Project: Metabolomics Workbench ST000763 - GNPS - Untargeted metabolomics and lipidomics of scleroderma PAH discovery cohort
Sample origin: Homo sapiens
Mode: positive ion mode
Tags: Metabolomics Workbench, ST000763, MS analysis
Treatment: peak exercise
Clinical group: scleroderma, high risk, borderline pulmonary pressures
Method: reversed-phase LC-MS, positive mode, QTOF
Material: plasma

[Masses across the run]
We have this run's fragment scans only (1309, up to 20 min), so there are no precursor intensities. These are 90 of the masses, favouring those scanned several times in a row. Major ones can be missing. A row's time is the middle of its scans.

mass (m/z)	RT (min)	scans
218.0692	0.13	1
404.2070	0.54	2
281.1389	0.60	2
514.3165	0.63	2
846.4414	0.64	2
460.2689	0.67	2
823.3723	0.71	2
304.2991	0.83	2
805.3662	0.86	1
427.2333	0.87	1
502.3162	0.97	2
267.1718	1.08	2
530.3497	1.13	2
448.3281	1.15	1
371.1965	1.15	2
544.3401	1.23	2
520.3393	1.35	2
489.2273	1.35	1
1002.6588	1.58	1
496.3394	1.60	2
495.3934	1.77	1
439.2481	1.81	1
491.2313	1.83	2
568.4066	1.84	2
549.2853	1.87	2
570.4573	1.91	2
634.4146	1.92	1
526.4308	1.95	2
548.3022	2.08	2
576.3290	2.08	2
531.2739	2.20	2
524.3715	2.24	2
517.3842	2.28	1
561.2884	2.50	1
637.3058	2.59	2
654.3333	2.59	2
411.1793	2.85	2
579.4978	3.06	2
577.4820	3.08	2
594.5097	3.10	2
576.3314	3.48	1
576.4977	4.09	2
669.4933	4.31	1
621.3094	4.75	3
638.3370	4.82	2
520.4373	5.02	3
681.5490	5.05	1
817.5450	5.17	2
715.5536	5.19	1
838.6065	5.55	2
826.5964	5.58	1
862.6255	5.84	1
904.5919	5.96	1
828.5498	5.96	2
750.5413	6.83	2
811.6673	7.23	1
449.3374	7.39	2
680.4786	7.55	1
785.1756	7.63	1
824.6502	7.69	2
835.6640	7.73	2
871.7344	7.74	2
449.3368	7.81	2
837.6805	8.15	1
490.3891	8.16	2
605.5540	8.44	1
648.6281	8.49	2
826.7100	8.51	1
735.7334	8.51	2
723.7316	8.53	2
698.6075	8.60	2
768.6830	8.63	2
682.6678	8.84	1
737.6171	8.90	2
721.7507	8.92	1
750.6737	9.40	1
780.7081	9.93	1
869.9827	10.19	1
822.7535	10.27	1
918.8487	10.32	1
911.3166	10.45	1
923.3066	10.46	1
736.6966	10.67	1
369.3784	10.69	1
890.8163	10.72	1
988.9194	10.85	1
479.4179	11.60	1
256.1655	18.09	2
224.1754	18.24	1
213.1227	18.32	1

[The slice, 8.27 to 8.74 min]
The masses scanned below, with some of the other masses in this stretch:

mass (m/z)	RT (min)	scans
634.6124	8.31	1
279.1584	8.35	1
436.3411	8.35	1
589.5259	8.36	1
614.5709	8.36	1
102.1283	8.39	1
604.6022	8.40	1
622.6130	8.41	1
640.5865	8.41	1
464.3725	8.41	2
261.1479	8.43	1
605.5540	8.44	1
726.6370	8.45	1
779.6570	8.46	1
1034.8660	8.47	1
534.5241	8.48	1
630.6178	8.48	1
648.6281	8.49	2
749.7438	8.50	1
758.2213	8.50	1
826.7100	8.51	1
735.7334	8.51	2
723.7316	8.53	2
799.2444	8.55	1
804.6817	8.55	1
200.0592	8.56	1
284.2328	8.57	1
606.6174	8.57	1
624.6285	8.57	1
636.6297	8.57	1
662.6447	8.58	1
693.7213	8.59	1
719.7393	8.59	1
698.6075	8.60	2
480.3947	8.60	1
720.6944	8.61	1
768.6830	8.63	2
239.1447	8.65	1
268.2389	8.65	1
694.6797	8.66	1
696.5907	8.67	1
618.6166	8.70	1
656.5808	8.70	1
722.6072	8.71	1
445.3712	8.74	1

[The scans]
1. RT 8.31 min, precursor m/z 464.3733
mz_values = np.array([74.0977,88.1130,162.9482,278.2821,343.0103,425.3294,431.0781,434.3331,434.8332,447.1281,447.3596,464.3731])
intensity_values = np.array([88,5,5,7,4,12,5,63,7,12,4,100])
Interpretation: Tentative composition C28H50NO4+. This scan alone may not settle the call.

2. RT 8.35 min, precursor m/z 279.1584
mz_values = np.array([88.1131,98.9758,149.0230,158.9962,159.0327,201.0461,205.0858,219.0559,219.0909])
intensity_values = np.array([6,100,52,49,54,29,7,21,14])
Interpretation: Probably not a sample metabolite as such: calcium adduct ion, CaC10H27N2O4+.

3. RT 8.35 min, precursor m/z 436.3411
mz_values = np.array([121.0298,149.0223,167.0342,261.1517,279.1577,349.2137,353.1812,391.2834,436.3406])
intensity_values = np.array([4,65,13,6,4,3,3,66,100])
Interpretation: Likely formula C26H42O4 ([M+NH4]+, ion C26H46NO4+). Class: Benzene and substituted derivatives. This scan alone may not settle the call.

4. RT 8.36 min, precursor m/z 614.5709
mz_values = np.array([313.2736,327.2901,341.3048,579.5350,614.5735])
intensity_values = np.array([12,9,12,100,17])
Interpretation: Peaks explained: 579.5350 C37H71O4+, 341.3048 C21H41O3+, 313.2736 C19H37O3+. Tentative composition C37H76NO5+.

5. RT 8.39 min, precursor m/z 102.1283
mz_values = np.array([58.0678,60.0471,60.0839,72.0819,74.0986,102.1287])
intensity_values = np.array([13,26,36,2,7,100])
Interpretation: Tentative composition C6H16N+.

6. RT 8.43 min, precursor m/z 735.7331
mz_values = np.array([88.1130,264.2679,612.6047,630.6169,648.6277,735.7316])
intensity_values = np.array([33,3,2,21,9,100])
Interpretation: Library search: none. Candidate ion formulas, none certain: C47H95N2O3+ 0.22. By mass alone: 88.1130 C5H14N+.

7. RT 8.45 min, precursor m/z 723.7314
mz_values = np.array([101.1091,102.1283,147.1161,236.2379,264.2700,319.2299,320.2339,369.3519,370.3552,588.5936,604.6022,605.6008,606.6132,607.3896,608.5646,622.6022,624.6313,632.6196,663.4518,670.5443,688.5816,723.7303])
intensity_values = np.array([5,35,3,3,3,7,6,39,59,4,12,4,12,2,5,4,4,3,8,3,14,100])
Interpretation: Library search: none. Candidate ion formulas, none certain: C46H95N2O3+ 0.13. By mass alone: 102.1283 C6H16N+.

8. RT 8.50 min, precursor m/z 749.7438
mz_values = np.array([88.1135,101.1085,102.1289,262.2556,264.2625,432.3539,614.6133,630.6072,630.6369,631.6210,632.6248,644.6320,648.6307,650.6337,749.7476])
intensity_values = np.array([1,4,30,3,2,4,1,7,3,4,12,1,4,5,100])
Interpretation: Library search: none. No formula scored well. By mass alone: 102.1289 C6H16N+, 101.1085 C5H13N2+.

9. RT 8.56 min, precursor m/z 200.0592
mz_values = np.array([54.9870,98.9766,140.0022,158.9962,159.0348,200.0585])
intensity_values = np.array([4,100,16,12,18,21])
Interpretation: Probably not a sample metabolite as such: calcium adduct ion, CaC7H14NO3+.

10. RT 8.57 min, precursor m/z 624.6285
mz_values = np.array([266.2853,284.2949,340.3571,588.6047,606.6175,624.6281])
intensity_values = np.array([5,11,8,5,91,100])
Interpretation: Assigned product ions: 606.6175 C40H80NO2+, 588.6047 C40H78NO+, 340.3571 C22H46NO+, 284.2949 C18H38NO+, 266.2853 C18H36N+. [M+H]+ of Cer 40:0;O2, C40H81NO3.

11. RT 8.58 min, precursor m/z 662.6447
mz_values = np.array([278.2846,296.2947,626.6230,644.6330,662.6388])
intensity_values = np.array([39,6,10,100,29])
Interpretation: Assigned product ions: 644.6330 C43H82NO2+, 626.6230 C43H80NO+, 296.2947 C19H38NO+, 278.2846 C19H36N+. Tentatively the lipid Cer 43:2;O2 (C43H83NO3, [M+H]+).

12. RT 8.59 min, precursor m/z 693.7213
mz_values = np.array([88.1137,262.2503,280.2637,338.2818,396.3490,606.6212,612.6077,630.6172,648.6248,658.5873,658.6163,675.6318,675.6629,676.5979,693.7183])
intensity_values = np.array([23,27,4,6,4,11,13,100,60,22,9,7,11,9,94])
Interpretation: Reads as inorganic or metal-containing ion. This scan alone may not settle the call.

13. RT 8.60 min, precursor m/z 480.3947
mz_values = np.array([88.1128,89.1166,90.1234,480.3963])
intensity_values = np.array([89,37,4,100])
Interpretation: Tentative composition C29H52NO4+. What was isolated is the M+2 isotope of that ion.

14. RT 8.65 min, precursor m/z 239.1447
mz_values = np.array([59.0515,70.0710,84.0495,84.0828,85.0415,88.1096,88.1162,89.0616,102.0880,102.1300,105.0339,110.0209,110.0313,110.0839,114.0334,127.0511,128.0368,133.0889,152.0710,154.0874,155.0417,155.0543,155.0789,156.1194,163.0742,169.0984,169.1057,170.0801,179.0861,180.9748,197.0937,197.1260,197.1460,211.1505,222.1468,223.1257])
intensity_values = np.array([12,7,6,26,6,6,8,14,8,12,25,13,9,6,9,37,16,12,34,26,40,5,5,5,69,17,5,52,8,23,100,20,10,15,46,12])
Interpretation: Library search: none. No formula scored well. Losses from the precursor: CO to 211.1505.

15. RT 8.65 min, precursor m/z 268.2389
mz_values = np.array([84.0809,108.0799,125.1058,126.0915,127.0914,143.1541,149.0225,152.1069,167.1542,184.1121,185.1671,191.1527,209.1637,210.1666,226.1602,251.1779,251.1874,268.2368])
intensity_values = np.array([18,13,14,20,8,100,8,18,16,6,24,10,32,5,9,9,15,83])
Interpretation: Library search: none. Candidate ion formulas, none certain: C15H30N3O+ 0.20. By mass alone: 167.1542 C10H19N2+, 143.1541 C8H19N2+, 84.0809 C5H10N+.

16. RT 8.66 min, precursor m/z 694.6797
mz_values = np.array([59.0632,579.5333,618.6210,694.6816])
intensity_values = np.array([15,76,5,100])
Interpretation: Reads as inorganic or metal-containing ion.

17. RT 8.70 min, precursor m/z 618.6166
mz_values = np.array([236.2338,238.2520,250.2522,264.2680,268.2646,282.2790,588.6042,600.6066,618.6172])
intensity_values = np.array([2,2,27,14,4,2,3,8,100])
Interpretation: Peaks explained: 600.6066 C41H78NO+, 268.2646 C17H34NO+, 264.2680 C18H34N+, 250.2522 C17H32N+. Cer 41:1;O2, C41H81NO3, [M+H-H2O]+; ceramide by its class-specific fragments.

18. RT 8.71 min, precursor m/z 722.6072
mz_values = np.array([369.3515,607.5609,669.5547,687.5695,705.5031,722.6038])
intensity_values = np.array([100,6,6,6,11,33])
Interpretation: Assigned ions: 687.5695 C47H75O3+, 369.3515 C27H45+. Probably CE 20:4;O2, C47H76O4, as [M+NH4]+.

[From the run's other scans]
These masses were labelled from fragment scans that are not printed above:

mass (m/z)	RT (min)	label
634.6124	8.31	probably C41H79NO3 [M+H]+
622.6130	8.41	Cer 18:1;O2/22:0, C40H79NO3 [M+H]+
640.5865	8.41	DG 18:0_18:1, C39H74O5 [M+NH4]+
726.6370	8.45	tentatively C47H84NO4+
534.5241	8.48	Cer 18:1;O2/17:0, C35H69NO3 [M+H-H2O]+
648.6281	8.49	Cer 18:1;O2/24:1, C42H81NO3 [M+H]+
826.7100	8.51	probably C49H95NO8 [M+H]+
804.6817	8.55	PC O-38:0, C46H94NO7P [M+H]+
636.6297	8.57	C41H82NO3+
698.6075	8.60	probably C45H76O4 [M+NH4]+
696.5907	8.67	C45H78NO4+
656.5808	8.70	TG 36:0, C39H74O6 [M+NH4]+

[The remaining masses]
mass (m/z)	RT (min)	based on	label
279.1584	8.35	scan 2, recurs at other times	probably a calcium adduct ion (perhaps background, or a peak's tail)
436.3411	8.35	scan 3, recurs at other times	probably C26H42O4 [M+NH4]+ (perhaps background, or a peak's tail)
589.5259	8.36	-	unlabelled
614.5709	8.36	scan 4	tentatively C37H76NO5+
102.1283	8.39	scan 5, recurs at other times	tentatively C6H16N+ (perhaps background, or a peak's tail)
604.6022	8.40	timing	probably [M+H-H2O]+ of the molecule that gives 622.6130 (Cer 18:1;O2/22:0)
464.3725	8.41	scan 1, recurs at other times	tentatively C28H50NO4+ (perhaps background, or a peak's tail)
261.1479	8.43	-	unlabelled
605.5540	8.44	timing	probably [M+H-H2O]+ of the molecule that gives 640.5865 (DG 18:0_18:1)
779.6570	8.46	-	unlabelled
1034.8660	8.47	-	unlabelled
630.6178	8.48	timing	probably [M+H-H2O]+ of the molecule that gives 648.6281 (Cer 18:1;O2/24:1)
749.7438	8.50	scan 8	unlabelled
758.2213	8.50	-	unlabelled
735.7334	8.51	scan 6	unlabelled
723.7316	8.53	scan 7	unlabelled
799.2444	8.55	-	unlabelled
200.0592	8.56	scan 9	probably a calcium adduct ion
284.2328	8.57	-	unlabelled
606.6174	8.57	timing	probably [M+H-H2O]+ of the molecule that gives 624.6285 (Cer 40:0;O2)
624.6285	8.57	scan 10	Cer 40:0;O2, C40H81NO3 [M+H]+
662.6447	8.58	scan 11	tentatively Cer 43:2;O2, C43H83NO3 [M+H]+
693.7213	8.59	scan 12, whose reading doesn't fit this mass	unlabelled
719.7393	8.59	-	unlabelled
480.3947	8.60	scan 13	perhaps an isotope peak of C29H52NO4+
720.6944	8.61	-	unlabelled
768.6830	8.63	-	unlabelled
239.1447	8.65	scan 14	unlabelled
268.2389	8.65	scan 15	unlabelled
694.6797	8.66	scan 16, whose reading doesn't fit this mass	unlabelled
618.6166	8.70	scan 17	Cer 41:1;O2, C41H81NO3 [M+H-H2O]+
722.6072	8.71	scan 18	likely CE 20:4;O2, C47H76O4 [M+NH4]+
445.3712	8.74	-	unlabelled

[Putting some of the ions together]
- At 8.41 min, 2 masses probably come from one molecule, Cer 18:1;O2/22:0 (C40H79NO3): 622.6130 [M+H]+ and 604.6022 [M+H-H2O]+.
- At 8.41 min, 2 masses probably come from one molecule, DG 18:0_18:1 (C39H74O5): 640.5865 [M+NH4]+ and 605.5540 [M+H-H2O]+.
- At 8.49 min, 2 masses probably come from one molecule, Cer 18:1;O2/24:1 (C42H81NO3): 648.6281 [M+H]+ and 630.6178 [M+H-H2O]+.
- At 8.57 min, 2 masses probably come from one molecule, Cer 40:0;O2 (C40H81NO3): 624.6285 [M+H]+ and 606.6174 [M+H-H2O]+.